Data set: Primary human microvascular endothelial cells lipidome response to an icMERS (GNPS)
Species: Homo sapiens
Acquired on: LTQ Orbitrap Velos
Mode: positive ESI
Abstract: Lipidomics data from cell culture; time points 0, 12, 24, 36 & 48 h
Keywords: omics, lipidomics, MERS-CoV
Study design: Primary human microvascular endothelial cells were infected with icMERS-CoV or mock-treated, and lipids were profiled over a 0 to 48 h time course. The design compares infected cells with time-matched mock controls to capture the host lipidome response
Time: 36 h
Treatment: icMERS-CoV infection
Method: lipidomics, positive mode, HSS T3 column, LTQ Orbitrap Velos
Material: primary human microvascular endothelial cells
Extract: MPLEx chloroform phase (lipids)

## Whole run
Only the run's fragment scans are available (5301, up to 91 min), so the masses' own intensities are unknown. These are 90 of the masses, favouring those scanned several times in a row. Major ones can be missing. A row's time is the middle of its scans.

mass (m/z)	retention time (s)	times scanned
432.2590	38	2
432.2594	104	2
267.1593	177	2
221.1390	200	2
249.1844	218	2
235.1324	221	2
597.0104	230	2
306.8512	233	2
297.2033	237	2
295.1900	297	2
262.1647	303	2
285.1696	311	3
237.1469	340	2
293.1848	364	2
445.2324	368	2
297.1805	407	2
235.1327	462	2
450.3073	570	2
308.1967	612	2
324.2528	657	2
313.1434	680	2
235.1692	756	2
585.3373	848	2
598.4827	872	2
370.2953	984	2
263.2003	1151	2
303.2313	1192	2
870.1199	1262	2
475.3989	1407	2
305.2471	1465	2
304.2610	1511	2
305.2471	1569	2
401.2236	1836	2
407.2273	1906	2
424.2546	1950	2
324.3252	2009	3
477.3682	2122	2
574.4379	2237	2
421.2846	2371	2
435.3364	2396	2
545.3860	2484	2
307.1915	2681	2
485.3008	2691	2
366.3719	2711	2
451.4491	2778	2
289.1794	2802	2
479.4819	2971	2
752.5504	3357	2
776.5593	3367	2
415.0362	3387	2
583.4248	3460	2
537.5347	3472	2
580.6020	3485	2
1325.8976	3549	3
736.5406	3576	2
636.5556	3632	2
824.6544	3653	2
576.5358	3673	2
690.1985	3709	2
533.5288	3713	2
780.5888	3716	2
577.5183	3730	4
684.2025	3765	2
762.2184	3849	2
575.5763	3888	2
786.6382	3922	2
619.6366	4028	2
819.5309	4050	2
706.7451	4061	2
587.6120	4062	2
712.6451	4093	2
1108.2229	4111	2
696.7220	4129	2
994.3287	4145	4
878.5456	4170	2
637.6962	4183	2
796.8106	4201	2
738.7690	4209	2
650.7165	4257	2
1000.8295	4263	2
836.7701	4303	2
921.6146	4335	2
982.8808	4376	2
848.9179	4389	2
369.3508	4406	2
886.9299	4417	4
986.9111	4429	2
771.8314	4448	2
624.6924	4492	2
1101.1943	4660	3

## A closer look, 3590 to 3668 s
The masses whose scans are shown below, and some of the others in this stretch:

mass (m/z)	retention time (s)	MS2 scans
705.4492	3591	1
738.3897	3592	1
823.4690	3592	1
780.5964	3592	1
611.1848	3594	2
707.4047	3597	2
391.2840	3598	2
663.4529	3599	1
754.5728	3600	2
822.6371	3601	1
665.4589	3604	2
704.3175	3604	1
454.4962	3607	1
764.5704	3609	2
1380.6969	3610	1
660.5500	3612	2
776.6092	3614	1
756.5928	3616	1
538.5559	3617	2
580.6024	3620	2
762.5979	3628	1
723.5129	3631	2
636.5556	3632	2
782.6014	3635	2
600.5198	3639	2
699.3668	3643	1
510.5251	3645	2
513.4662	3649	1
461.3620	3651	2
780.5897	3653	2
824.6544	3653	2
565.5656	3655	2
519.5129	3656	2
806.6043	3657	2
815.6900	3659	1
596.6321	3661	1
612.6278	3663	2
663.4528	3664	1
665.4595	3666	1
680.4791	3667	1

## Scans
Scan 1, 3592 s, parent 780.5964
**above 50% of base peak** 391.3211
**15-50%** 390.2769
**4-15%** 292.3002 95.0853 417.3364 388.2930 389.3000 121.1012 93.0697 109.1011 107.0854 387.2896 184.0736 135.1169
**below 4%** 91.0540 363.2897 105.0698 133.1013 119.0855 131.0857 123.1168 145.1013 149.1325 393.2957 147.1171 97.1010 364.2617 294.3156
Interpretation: Small ions: 121.1012 C9H13+, 109.1011 C8H13+, 107.0854 C8H11+, 95.0853 C7H11+, 93.0697 C7H9+.

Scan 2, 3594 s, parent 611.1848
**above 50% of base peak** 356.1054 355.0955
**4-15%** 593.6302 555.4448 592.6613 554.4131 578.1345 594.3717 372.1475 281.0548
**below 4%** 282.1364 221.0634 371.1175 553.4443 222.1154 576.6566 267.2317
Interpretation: Likely siloxane background ion. This scan alone may not settle the call.

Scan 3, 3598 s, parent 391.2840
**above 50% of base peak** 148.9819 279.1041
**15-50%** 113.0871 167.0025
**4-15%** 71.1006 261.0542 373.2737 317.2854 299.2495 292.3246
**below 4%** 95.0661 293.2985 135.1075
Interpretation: Ion formula probably C24H39O4+. Much of the strong signal is not assigned to this ion.

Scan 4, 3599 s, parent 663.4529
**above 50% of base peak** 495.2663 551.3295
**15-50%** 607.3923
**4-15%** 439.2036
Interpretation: [M+H]+ of C42H63O4P; probably Tris(2,4-di-tert-butylphenyl)phosphate, CC(C)(C)c1ccc(OP(=O)(Oc2ccc(C(C)(C)C)cc2C(C)(C)C)Oc2ccc(C(C)(C)C)cc2C(C)(C)C)c(C(C)(C)C)c1 or a near isomer. Likely class: Organic phosphoric acids and derivatives.
Structure candidates for C42H63O4P [M+H]+, most likely first: Tris(2,4-di-tert-butylphenyl)phosphate, CC(C)(C)c1ccc(OP(=O)(Oc2ccc(C(C)(C)C)cc2C(C)(C)C)Oc2ccc(C(C)(C)C)cc2C(C)(C)C)c(C(C)(C)C)c1: 0.40; tris(3,5-ditert-butylphenyl) phosphate, CC(C)(C)c1cc(OP(=O)(Oc2cc(C(C)(C)C)cc(C(C)(C)C)c2)Oc2cc(C(C)(C)C)cc(C(C)(C)C)c2)cc(C(C)(C)C)c1: 0.04; none of these: 0.56
Peak formulas, by exact mass: 439.2036 C26H32O4P+; 495.2663 C30H40O4P+; 551.3295 C34H48O4P+; 607.3923 C38H56O4P+ (C4H8 lost)

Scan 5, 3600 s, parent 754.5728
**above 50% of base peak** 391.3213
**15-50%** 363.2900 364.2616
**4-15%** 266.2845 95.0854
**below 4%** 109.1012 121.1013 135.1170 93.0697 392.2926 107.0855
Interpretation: The ion is C43H81NO7P+. Likely class: Glycerophospholipids.
Peak formulas, by exact mass: 95.0854 C7H11+; 266.2845 C18H36N+; 363.2900 C23H39O3+; 364.2616 C18H39NO4P+; 391.3213 C25H43O3+

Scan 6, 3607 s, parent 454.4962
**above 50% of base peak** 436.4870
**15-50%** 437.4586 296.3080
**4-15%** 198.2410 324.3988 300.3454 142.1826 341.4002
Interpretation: Mass differences fit H2O to 436.4870. Formula candidates: C30H64NO+ 0.82. Top candidate: [M+H]+ of C30H63NO.

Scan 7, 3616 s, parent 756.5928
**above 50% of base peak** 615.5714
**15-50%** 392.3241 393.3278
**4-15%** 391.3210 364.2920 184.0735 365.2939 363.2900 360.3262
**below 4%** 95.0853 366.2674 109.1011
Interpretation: Ion formula probably C43H83NO7P+. Likely class: Glycerophospholipids.
Peak formulas, by exact mass: 184.0735 C5H15NO4P+; 360.3262 C24H42NO+; 363.2900 C23H39O3+; 391.3210 C25H43O3+; 615.5714 C41H75O3+

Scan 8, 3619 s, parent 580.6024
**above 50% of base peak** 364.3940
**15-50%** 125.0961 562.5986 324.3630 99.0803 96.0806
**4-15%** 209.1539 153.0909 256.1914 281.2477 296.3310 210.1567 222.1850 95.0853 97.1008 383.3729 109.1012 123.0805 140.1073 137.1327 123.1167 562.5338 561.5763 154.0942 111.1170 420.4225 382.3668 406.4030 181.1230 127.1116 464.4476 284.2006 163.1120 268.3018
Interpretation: Ion formula probably C38H78NO2+.
Peak formulas, by exact mass: 95.0853 C7H11+; 96.0806 C6H10N+; 97.1008 C7H13+; 99.0803 C6H11O+; 109.1012 C8H13+; 111.1170 C8H15+; 123.0805 C8H11O+; 123.1167 C9H15+; 125.0961 C8H13O+; 127.1116 C8H15O+; 137.1327 C10H17+; 140.1073 C8H14NO+; 281.2477 C18H33O2+; 296.3310 C20H42N+; 324.3630 C22H46N+; 364.3940 C25H50N+; 382.3668 C24H48NO2+

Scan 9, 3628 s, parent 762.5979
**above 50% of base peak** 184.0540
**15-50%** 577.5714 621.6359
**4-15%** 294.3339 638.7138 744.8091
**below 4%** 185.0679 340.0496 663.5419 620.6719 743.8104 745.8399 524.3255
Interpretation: Ion formula probably C42H85NO8P+. This scan alone may not settle the call.

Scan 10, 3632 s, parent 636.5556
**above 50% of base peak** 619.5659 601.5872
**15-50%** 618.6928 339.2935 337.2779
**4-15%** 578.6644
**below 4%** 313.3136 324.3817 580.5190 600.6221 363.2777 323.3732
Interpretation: Ion formula probably C39H74NO5+. This scan alone may not settle the call. Much of the strong signal is not assigned to this ion.

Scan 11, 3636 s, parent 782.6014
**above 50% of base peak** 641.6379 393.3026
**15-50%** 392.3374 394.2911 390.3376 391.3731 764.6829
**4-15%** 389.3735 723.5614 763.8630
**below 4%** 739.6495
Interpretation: Ion formula probably C45H85NO7P+. This scan alone may not settle the call.

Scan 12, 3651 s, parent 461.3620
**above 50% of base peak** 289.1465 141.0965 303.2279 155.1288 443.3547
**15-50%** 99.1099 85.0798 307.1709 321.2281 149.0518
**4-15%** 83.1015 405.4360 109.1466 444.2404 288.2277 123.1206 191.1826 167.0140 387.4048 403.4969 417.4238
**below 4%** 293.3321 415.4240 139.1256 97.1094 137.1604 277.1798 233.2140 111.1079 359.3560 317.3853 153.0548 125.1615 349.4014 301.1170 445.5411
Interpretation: The ion is C29H49O4+. This scan alone may not settle the call. Much of the strong signal is not assigned to this ion.

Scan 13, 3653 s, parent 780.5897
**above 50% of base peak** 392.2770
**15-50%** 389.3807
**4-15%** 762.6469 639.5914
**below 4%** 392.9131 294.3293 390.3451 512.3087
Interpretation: Ion formula probably C45H83NO7P+. This scan alone may not settle the call.

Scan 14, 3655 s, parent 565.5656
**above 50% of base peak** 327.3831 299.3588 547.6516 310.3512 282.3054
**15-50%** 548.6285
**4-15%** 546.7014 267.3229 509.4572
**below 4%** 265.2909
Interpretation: The ion is C36H73N2O2+. This scan alone may not settle the call. Much of the strong signal is not assigned to this ion.

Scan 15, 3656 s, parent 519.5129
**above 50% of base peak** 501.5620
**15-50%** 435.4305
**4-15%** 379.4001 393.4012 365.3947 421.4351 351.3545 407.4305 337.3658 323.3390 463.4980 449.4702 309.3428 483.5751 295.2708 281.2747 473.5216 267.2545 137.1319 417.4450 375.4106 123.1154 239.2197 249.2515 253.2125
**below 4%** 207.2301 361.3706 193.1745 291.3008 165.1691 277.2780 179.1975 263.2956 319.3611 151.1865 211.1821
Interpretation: Ion formula probably C35H67O2+. This scan alone may not settle the call. Much of the strong signal is not assigned to this ion.

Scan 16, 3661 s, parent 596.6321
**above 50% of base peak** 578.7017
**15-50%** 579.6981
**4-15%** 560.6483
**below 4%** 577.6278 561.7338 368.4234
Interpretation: Ion formula probably C39H82NO2+. This scan alone may not settle the call.

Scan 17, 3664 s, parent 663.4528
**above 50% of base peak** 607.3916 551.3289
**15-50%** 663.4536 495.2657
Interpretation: Likely Tris(2,4-di-tert-butylphenyl)phosphate, CC(C)(C)c1ccc(OP(=O)(Oc2ccc(C(C)(C)C)cc2C(C)(C)C)Oc2ccc(C(C)(C)C)cc2C(C)(C)C)c(C(C)(C)C)c1 (C42H63O4P, [M+H]+). Likely class: Organic phosphoric acids and derivatives.
Structure candidates for C42H63O4P [M+H]+, most likely first: Tris(2,4-di-tert-butylphenyl)phosphate, CC(C)(C)c1ccc(OP(=O)(Oc2ccc(C(C)(C)C)cc2C(C)(C)C)Oc2ccc(C(C)(C)C)cc2C(C)(C)C)c(C(C)(C)C)c1: 0.78; none of these: 0.22
Peak formulas, by exact mass: 495.2657 C30H40O4P+; 551.3289 C34H48O4P+; 607.3916 C38H56O4P+ (C4H8 lost); 663.4536 C42H64O4P+ precursor

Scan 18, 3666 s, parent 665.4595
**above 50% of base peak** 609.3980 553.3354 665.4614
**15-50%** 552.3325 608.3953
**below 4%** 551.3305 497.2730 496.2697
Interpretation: Ion formula probably C42H64O4P+. What was isolated is the M+2 isotope of that ion.

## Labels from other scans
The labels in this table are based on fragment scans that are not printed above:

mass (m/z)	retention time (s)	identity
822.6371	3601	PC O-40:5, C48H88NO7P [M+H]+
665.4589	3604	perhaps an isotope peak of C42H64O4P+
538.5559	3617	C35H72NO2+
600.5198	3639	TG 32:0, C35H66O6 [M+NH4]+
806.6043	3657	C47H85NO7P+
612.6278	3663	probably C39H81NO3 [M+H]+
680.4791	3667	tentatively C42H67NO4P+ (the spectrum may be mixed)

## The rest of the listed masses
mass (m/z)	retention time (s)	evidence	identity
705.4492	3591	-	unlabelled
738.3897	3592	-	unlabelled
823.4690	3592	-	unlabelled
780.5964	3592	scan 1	unlabelled
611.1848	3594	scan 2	probably a siloxane background ion
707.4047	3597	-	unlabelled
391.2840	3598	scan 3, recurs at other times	tentatively C24H39O4+ (the spectrum may be mixed) (perhaps background, or a peak's tail)
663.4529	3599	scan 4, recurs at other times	likely Tris(2,4-di-tert-butylphenyl)phosphate or an isomer, C42H63O4P [M+H]+, usually a lab contaminant (perhaps background, or a peak's tail)
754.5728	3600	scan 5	C43H81NO7P+
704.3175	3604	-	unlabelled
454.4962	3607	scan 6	unlabelled
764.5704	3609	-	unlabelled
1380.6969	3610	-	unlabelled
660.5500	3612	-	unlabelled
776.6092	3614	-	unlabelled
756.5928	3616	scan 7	tentatively C43H83NO7P+
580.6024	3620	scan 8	tentatively C38H78NO2+
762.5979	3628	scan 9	tentatively C42H85NO8P+
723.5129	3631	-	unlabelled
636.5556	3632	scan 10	tentatively C39H74NO5+ (the spectrum may be mixed)
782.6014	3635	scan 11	tentatively C45H85NO7P+
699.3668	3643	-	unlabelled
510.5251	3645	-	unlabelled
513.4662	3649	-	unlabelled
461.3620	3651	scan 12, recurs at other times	probably C29H49O4+ (the spectrum may be mixed) (perhaps background, or a peak's tail)
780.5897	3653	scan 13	tentatively C45H83NO7P+
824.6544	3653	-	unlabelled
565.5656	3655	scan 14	probably C36H73N2O2+ (the spectrum may be mixed)
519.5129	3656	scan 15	tentatively C35H67O2+ (the spectrum may be mixed)
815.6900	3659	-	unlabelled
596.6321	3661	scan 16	tentatively C39H82NO2+
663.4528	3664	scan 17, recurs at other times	likely Tris(2,4-di-tert-butylphenyl)phosphate, C42H63O4P [M+H]+, usually a lab contaminant (perhaps background, or a peak's tail)
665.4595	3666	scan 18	perhaps an isotope peak of C42H64O4P+